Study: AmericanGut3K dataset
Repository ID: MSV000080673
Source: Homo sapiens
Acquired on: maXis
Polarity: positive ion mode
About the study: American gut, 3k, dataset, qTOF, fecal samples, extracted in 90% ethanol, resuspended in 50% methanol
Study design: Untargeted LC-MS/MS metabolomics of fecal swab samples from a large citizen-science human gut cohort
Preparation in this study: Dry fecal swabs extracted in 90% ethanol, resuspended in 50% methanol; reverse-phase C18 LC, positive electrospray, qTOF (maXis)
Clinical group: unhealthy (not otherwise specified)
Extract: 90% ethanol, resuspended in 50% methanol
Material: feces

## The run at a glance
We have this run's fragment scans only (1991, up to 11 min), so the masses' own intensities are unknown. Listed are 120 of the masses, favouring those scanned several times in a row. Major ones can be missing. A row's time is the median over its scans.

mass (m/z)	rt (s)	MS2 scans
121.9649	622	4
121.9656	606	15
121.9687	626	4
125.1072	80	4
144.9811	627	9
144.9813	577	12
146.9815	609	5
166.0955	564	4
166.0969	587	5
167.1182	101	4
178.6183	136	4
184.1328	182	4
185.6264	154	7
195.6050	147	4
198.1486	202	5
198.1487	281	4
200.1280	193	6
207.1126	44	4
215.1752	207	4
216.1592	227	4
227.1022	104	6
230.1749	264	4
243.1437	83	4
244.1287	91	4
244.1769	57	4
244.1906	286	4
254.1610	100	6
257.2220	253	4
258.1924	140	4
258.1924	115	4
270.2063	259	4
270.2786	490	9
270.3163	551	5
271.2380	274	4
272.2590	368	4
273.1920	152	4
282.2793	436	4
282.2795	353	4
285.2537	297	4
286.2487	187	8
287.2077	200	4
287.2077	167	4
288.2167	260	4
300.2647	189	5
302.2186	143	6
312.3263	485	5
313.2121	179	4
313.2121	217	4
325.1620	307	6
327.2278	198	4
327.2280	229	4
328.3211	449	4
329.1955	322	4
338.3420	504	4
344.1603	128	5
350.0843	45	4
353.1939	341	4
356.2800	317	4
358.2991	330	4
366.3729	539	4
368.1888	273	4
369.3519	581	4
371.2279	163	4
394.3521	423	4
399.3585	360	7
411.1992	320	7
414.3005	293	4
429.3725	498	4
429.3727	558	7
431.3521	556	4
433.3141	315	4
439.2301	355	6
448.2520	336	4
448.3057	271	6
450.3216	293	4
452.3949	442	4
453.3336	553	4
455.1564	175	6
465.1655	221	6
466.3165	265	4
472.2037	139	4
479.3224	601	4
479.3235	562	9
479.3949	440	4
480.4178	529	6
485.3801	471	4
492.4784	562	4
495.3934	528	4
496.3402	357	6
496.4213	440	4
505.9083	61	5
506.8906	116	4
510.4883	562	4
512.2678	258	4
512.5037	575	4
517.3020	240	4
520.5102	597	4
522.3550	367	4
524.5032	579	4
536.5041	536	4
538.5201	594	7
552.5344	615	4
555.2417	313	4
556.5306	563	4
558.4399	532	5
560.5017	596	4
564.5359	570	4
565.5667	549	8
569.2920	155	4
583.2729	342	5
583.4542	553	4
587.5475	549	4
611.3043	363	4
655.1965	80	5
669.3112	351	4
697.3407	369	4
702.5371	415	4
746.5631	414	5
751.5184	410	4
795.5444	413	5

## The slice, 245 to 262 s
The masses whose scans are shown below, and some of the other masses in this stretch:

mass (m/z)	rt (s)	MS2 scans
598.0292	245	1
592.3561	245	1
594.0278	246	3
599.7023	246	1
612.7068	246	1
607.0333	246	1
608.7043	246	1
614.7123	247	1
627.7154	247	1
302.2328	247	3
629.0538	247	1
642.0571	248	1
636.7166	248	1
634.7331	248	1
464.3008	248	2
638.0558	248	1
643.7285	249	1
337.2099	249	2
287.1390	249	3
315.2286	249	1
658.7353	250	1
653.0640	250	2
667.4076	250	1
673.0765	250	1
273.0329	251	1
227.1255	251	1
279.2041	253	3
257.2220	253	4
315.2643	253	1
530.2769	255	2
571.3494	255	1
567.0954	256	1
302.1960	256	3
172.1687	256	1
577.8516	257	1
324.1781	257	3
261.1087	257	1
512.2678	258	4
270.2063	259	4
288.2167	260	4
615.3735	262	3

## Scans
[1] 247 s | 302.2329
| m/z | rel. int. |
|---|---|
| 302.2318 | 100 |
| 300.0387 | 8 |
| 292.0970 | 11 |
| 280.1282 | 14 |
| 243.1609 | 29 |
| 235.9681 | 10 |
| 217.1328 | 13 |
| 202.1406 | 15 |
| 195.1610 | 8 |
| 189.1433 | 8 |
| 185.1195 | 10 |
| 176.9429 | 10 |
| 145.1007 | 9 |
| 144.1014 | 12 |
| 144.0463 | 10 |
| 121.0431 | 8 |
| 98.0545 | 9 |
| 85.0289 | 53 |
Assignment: Peaks explained: 144.1014 C7H14NO2+, 85.0289 C4H5O2+. Best ion formula, uncertain: C16H32NO4+.

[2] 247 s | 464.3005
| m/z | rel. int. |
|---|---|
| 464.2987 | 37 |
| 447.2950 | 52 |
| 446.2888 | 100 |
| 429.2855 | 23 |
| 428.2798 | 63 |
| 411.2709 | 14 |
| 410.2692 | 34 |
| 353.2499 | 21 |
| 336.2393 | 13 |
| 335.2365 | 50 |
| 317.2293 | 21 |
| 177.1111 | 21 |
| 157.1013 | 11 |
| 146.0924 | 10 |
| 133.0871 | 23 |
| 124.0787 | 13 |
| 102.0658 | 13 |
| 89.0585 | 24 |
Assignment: Ion formula C26H42NO6+; adduct and structure open. Likely class: Steroids and steroid derivatives.

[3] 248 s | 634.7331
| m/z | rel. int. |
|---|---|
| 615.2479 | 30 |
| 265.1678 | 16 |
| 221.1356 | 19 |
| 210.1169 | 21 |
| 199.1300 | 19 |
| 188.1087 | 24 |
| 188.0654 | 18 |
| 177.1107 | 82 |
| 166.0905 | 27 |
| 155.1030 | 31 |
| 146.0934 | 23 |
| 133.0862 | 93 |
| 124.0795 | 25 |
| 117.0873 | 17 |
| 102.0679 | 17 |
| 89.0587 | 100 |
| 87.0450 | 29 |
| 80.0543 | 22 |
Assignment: Small ions: 133.0862 C6H13O3+, 89.0587 C4H9O2+. Possible markers: 133.0862 (polyethylene glycol unit), 89.0587 (polyethylene glycol unit).

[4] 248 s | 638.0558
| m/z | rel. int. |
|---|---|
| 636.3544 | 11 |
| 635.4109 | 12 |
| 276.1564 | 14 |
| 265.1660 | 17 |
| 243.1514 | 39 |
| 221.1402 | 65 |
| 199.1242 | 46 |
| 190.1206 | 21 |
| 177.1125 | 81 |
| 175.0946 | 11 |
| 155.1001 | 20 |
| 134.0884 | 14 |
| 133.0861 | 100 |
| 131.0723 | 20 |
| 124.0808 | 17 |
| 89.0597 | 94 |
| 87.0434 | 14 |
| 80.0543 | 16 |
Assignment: Small ions: 133.0861 C6H13O3+, 89.0597 C4H9O2+, 87.0434 C4H7O2+. Possible markers: 133.0861 (polyethylene glycol unit), 89.0597 (polyethylene glycol unit).

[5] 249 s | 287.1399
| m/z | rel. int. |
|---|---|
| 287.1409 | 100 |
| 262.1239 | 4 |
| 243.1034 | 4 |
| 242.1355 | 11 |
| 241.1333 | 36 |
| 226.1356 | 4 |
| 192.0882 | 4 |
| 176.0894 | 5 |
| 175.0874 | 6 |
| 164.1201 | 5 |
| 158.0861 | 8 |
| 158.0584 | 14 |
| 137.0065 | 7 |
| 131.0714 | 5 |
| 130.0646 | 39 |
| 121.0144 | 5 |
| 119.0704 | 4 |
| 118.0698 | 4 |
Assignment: Precursor loses CH2O2 to 241.1333. Small ions: 130.0646 C9H8N+, 119.0704 C5H11O3+. Possible markers: 130.0646 (indole methylene).

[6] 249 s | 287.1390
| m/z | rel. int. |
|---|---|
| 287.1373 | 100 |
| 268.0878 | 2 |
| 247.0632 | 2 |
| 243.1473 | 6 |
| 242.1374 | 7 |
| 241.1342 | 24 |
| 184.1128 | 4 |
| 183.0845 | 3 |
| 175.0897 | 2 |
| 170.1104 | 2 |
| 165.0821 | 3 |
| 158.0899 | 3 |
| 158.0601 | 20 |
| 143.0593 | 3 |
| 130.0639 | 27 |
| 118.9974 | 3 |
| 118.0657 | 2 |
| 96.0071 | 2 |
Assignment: Assigned product ions: 243.1473 C15H19N2O+, 158.0601 C10H8NO+, 130.0639 C9H8N+. Likely formula C16H18N2O3 ([M+H]+, ion C16H19N2O3+).

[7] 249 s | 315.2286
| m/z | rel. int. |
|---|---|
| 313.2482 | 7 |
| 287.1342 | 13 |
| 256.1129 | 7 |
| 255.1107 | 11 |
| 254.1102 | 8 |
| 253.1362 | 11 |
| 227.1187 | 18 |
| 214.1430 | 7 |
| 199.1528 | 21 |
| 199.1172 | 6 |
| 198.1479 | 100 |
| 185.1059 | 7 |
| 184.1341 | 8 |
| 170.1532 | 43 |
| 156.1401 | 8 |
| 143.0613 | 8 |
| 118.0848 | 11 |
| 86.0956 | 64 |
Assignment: Tentative formulas, best first: C16H31N2O4+, score 0.18. Small ions: 86.0956 C5H12N+. Possible markers: 86.0956 (leucine or isoleucine immonium).

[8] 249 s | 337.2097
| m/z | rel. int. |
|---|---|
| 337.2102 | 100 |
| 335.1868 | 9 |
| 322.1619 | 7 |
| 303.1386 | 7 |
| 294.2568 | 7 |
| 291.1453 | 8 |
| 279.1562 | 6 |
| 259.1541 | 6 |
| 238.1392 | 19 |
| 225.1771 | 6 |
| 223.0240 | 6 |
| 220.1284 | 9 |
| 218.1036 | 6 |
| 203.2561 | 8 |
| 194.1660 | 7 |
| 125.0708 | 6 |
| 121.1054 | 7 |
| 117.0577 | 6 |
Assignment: Small ions: 125.0708 C6H9N2O+.

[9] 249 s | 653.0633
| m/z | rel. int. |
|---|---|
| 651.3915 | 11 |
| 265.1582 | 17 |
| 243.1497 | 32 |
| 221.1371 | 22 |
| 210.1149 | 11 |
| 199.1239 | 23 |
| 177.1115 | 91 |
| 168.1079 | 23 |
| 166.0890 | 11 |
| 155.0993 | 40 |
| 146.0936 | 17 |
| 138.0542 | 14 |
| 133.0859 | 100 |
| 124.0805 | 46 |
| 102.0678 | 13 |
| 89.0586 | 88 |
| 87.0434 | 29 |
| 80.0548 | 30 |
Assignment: Small ions: 133.0859 C6H13O3+, 89.0586 C4H9O2+, 87.0434 C4H7O2+. Possible markers: 133.0859 (polyethylene glycol unit), 89.0586 (polyethylene glycol unit).

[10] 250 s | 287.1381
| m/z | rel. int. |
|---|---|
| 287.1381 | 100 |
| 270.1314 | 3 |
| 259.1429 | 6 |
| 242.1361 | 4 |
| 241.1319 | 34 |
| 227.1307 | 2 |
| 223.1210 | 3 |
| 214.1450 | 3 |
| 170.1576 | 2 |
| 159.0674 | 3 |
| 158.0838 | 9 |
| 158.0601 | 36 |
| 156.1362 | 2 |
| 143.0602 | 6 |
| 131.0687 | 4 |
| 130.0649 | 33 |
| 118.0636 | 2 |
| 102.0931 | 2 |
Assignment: Likely formula C16H18N2O3 ([M+H]+, ion C16H19N2O3+).

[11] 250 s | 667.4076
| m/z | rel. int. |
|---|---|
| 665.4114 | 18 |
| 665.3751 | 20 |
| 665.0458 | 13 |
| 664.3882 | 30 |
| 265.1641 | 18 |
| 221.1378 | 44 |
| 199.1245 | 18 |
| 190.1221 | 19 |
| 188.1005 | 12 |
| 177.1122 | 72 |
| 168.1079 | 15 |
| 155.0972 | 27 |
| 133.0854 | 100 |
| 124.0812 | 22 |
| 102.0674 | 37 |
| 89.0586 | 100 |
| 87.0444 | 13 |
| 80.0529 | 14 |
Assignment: Small ions: 89.0586 C4H9O2+, 87.0444 C4H7O2+. Possible markers: 89.0586 (polyethylene glycol unit).

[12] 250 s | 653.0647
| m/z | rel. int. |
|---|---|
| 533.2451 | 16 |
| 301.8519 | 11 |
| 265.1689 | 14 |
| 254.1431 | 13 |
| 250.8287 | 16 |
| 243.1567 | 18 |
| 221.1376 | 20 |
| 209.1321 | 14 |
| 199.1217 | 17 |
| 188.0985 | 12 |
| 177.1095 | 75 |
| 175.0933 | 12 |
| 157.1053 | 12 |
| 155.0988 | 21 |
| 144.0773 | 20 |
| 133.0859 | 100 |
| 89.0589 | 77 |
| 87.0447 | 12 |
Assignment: Small ions: 133.0859 C6H13O3+, 89.0589 C4H9O2+, 87.0447 C4H7O2+. Possible markers: 133.0859 (polyethylene glycol unit), 89.0589 (polyethylene glycol unit).

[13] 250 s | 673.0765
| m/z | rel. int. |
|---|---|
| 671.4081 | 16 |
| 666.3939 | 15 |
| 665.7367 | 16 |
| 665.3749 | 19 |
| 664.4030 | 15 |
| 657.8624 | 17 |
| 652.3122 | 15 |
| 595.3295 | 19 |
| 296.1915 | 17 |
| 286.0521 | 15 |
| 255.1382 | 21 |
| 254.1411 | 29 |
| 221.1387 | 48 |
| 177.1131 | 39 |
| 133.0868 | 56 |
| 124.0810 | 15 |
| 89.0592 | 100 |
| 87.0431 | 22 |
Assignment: Small ions: 89.0592 C4H9O2+, 87.0431 C4H7O2+. Possible markers: 89.0592 (polyethylene glycol unit).

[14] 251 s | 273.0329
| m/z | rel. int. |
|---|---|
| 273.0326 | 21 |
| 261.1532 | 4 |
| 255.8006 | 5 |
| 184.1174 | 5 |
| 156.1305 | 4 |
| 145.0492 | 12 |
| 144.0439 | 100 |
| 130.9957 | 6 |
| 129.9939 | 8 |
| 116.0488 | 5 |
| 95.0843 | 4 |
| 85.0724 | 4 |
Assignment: Best ion formula, uncertain: C13H9N2O3S+. This scan alone may not settle the call.
Candidates for C13H8N2O3S [M+H]+, with the chance of each:
- 0.25 Indolokine A5, O=C(O)c1csc(C(=O)c2c[nH]c3ccccc23)n1
- 0.05 1H-indole-3-carbonyl 1,3-thiazole-4-carboxylate, O=C(OC(=O)c1c[nH]c2ccccc12)c1cscn1
- 0.70 none of these

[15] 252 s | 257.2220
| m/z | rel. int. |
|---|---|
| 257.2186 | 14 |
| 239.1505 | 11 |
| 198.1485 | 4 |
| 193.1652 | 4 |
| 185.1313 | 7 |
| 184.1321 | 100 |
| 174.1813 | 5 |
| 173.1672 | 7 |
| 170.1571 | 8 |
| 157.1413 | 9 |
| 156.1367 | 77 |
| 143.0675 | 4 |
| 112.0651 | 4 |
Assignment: Likely formula C14H28N2O2 ([M+H]+, ion C14H29N2O2+). Likely class: Carboxylic acids and derivatives. This scan alone may not settle the call.
Candidates for C14H28N2O2 [M+H]+, with the chance of each:
- 0.20 CCCCCCCC(=O)NCCCCNC(C)=O (in silico)
- 0.80 none of these

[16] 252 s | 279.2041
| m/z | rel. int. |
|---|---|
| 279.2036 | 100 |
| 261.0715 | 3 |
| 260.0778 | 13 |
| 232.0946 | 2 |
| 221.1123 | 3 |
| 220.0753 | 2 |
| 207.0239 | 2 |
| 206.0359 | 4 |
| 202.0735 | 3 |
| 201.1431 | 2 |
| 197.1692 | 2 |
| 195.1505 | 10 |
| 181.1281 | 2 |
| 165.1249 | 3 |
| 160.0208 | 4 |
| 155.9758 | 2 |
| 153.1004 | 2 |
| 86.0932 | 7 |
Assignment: Elutes with scan 15, and the two masses fit one molecule, C14H28N2O2, as [M+H]+ there and [M+Na]+ here. So this ion is probably C14H28N2NaO2+.

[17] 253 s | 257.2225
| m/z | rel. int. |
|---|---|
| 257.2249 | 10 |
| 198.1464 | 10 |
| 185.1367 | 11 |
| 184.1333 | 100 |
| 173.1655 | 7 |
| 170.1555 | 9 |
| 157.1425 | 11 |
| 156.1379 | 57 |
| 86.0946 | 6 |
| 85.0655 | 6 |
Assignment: Likely formula C14H28N2O2 ([M+H]+, ion C14H29N2O2+). Likely class: Carboxylic acids and derivatives. This scan alone may not settle the call.
Candidates for C14H28N2O2 [M+H]+, with the chance of each:
- 0.20 CCCCCCCC(=O)NCCCCNC(C)=O (in silico)
- 0.80 none of these

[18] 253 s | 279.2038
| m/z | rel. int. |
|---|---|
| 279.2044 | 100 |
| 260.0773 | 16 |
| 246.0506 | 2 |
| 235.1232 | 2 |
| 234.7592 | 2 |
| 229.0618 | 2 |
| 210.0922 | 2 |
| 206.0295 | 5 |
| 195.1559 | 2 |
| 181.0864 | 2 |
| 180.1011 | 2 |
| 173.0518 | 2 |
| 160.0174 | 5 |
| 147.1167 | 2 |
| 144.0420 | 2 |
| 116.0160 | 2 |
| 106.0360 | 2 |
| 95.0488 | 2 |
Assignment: Comes out with scan 15, and the two masses fit one molecule, C14H28N2O2, as [M+H]+ there and [M+Na]+ here. The ion is then C14H28N2NaO2+.

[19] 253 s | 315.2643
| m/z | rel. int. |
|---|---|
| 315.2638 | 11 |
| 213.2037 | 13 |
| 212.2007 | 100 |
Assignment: Tentatively 2-[3-(decanoylamino)propyl-dimethylazaniumyl]acetate, CCCCCCCCCC(=O)NCCC[N+](C)(C)CC(=O)[O-] (C17H34N2O3, [M+H]+).
Candidates for C17H34N2O3 [M+H]+, with the chance of each:
- 0.54 2-[3-(decanoylamino)propyl-dimethylazaniumyl]acetate, CCCCCCCCCC(=O)NCCC[N+](C)(C)CC(=O)[O-]
- 0.46 none of these

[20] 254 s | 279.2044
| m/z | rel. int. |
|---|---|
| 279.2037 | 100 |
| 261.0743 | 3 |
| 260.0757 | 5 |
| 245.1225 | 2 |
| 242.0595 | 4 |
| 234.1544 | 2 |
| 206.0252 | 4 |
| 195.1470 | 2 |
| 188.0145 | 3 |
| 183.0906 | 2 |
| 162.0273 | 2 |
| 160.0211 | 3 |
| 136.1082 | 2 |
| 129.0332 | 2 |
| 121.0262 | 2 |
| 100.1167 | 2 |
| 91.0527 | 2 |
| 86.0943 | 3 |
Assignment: Comes out with scan 15, and together they fit one molecule, C14H28N2O2, as [M+H]+ there and [M+Na]+ here. That would make the ion C14H28N2NaO2+.

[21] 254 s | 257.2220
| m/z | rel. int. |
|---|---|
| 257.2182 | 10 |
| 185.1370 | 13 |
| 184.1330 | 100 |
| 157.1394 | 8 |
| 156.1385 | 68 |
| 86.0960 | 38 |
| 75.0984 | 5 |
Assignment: Peaks explained: 184.1330 C10H18NO2+, 156.1385 C9H18NO+. Likely formula C14H28N2O2 ([M+H]+, ion C14H29N2O2+). Likely class: Carboxylic acids and derivatives.

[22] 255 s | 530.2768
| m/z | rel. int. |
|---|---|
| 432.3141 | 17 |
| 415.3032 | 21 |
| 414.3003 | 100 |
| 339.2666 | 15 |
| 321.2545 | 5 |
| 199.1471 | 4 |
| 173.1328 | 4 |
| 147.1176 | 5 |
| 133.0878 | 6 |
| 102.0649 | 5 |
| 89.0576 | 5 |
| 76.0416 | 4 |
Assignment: Likely glycodeoxycholic acid 3-sulfate, CC(CCC(=O)NCC(=O)O)C1CCC2C3CCC4CC(OS(=O)(=O)O)CCC4(C)C3CC(O)C12C or a close isomer (C26H43NO8S, [M+H]+). Likely class: Steroids and steroid derivatives.
Candidates for C26H43NO8S [M+H]+, with the chance of each:
- 0.36 glycodeoxycholic acid 3-sulfate, CC(CCC(=O)NCC(=O)O)C1CCC2C3CCC4CC(OS(=O)(=O)O)CCC4(C)C3CC(O)C12C
- 0.08 CC(CCC(=O)NCC(=O)O)C1CCC2C3C(O)CC4CC(OS(=O)(=O)O)CCC4(C)C3CCC12C
- 0.05 glycochenodeoxycholic acid 7-sulfate, CC(CCC(=O)NCC(=O)O)C1CCC2C3C(OS(=O)(=O)O)CC4CC(O)CCC4(C)C3CCC12C
- 0.51 none of these

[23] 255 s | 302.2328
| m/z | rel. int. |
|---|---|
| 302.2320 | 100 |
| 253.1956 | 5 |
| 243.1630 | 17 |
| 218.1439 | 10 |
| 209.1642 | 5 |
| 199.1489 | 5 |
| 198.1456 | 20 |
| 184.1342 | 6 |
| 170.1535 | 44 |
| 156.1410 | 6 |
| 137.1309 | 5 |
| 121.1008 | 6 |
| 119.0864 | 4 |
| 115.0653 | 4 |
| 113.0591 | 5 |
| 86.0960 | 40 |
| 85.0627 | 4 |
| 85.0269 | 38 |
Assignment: Peaks explained: 170.1535 C10H20NO+, 121.1008 C9H13+, 86.0960 C5H12N+. Best ion formula, uncertain: C16H32NO4+.

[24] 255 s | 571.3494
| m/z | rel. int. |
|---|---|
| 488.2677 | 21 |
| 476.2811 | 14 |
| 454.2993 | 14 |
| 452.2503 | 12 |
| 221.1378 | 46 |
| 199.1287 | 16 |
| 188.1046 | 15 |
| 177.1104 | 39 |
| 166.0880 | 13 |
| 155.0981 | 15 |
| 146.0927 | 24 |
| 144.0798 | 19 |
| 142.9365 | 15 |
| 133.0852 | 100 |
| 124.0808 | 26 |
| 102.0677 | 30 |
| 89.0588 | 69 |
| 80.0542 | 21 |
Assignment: Likely formula C30H50O10 ([M+H]+, ion C30H51O10+). This scan alone may not settle the call.
Candidates for C30H50O10 [M+H]+, with the chance of each:
- 0.15 CC(CCC(=O)O)C1CCC2C3C(O)CC4CC(OC5OC(CO)C(O)C(O)C5O)CCC4(C)C3CC(O)C12C
- 0.04 CC(CCC(=O)O)C1CCC2C3C(O)C(O)C4CC(OC5OC(CO)C(O)C(O)C5O)CCC4(C)C3CCC12C
- 0.81 none of these

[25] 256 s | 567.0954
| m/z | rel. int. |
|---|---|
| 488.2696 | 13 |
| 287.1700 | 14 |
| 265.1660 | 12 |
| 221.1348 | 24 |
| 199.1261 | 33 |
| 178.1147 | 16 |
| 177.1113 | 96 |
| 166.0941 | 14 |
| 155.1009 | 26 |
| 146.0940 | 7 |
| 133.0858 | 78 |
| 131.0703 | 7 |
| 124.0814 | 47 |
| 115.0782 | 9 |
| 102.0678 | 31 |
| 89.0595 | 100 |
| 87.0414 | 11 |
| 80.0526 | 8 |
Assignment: Small ions: 133.0858 C6H13O3+, 131.0703 C6H11O3+, 89.0595 C4H9O2+. Possible markers: 133.0858 (polyethylene glycol unit), 89.0595 (polyethylene glycol unit).

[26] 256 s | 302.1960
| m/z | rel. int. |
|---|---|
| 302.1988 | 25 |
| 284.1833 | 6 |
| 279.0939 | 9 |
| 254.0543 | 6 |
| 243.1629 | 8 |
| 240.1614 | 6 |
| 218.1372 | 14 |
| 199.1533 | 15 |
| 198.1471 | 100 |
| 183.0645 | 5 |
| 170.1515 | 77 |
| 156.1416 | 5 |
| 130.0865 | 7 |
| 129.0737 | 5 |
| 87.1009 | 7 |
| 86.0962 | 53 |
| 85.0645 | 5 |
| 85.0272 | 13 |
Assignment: Best ion formula, uncertain: C15H28NO5+.

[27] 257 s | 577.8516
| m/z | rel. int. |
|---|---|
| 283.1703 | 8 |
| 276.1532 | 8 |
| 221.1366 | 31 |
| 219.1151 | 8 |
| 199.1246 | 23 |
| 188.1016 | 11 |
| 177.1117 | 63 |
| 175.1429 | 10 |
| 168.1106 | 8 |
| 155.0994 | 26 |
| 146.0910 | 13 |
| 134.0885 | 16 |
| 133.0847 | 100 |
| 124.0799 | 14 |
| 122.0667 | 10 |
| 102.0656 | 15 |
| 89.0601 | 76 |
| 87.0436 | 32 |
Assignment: Small ions: 146.0910 C5H12N3O2+, 102.0656 C3H8N3O+, 89.0601 C4H9O2+, 87.0436 C4H7O2+. Possible markers: 89.0601 (polyethylene glycol unit).

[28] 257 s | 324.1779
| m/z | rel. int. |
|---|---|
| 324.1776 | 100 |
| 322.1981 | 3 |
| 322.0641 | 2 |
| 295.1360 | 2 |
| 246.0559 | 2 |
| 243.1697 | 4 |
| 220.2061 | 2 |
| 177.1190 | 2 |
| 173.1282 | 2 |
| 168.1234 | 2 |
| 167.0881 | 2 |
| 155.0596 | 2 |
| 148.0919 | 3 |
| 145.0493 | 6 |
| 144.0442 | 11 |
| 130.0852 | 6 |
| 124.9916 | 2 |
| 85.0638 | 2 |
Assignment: Best ion formula, uncertain: C15H27NNaO5+. Another ion of the same compound would help confirm this.

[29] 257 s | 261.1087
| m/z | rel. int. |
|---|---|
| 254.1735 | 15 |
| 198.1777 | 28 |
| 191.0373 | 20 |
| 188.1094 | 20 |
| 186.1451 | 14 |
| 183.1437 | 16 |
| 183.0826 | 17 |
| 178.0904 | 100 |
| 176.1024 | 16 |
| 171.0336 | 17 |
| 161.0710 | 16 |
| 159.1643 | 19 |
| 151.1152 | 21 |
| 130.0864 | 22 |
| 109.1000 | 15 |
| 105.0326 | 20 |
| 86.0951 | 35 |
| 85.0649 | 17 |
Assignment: Small ions: 130.0864 C6H12NO2+, 109.1000 C8H13+, 85.0649 C5H9O+.

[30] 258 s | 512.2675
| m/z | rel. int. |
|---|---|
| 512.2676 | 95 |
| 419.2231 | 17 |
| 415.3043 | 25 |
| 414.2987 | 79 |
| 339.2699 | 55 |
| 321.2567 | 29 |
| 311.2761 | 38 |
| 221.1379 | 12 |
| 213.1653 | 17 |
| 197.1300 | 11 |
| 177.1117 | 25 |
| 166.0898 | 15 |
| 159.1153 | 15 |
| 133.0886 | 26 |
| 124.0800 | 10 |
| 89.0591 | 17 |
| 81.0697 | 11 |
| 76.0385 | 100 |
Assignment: Best ion formula, uncertain: C26H42NO7S+. Likely class: Steroids and steroid derivatives.

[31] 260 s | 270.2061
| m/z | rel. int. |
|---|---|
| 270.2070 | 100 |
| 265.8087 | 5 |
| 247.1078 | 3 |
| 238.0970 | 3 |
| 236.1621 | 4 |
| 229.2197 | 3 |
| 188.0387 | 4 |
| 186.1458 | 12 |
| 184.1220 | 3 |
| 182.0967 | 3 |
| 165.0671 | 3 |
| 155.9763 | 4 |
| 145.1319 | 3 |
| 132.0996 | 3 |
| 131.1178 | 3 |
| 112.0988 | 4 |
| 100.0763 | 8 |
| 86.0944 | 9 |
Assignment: Best ion formula, uncertain: C15H28NO3+. This scan alone may not settle the call.

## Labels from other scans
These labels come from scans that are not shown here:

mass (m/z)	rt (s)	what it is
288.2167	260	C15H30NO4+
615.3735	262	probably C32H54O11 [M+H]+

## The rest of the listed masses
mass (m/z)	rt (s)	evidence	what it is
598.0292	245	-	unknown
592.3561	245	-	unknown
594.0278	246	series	likely a PEG-type polymer or detergent, in a series with steps of C2H4O
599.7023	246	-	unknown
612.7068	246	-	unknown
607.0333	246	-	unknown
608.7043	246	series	likely a PEG-type polymer or detergent, in a series with steps of C2H4O
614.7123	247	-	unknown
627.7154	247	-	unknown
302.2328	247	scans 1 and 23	tentatively C16H32NO4+
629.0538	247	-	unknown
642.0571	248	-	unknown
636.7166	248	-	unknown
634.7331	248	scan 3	unknown
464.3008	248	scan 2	C26H42NO6+
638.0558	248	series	likely a PEG-type polymer or detergent, in a series with steps of C2H4O
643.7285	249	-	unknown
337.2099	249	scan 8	unknown
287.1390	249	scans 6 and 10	probably C16H18N2O3 [M+H]+
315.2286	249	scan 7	unknown
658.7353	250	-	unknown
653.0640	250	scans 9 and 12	unknown
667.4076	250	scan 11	unknown
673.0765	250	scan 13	unknown
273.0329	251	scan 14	tentatively C13H9N2O3S+
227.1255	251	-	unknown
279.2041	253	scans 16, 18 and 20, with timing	probably [M+Na]+ of the molecule that gives 257.2220 (C14H28N2O2)
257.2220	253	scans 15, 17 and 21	probably C14H28N2O2 [M+H]+
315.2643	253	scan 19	tentatively 2-[3-(decanoylamino)propyl-dimethylazaniumyl]acetate, C17H34N2O3 [M+H]+, usually a lab contaminant
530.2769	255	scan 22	likely glycodeoxycholic acid 3-sulfate or an isomer, C26H43NO8S [M+H]+
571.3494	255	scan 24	probably C30H50O10 [M+H]+
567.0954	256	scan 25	unknown
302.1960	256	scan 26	tentatively C15H28NO5+
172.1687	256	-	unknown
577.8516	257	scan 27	unknown
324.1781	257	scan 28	tentatively C15H27NNaO5+
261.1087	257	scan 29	unknown
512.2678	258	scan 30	tentatively C26H42NO7S+
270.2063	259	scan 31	tentatively C15H28NO3+

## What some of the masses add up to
- At 253 s, 2 masses probably come from one molecule, C14H28N2O2: 257.2220 [M+H]+ and 279.2041 [M+Na]+.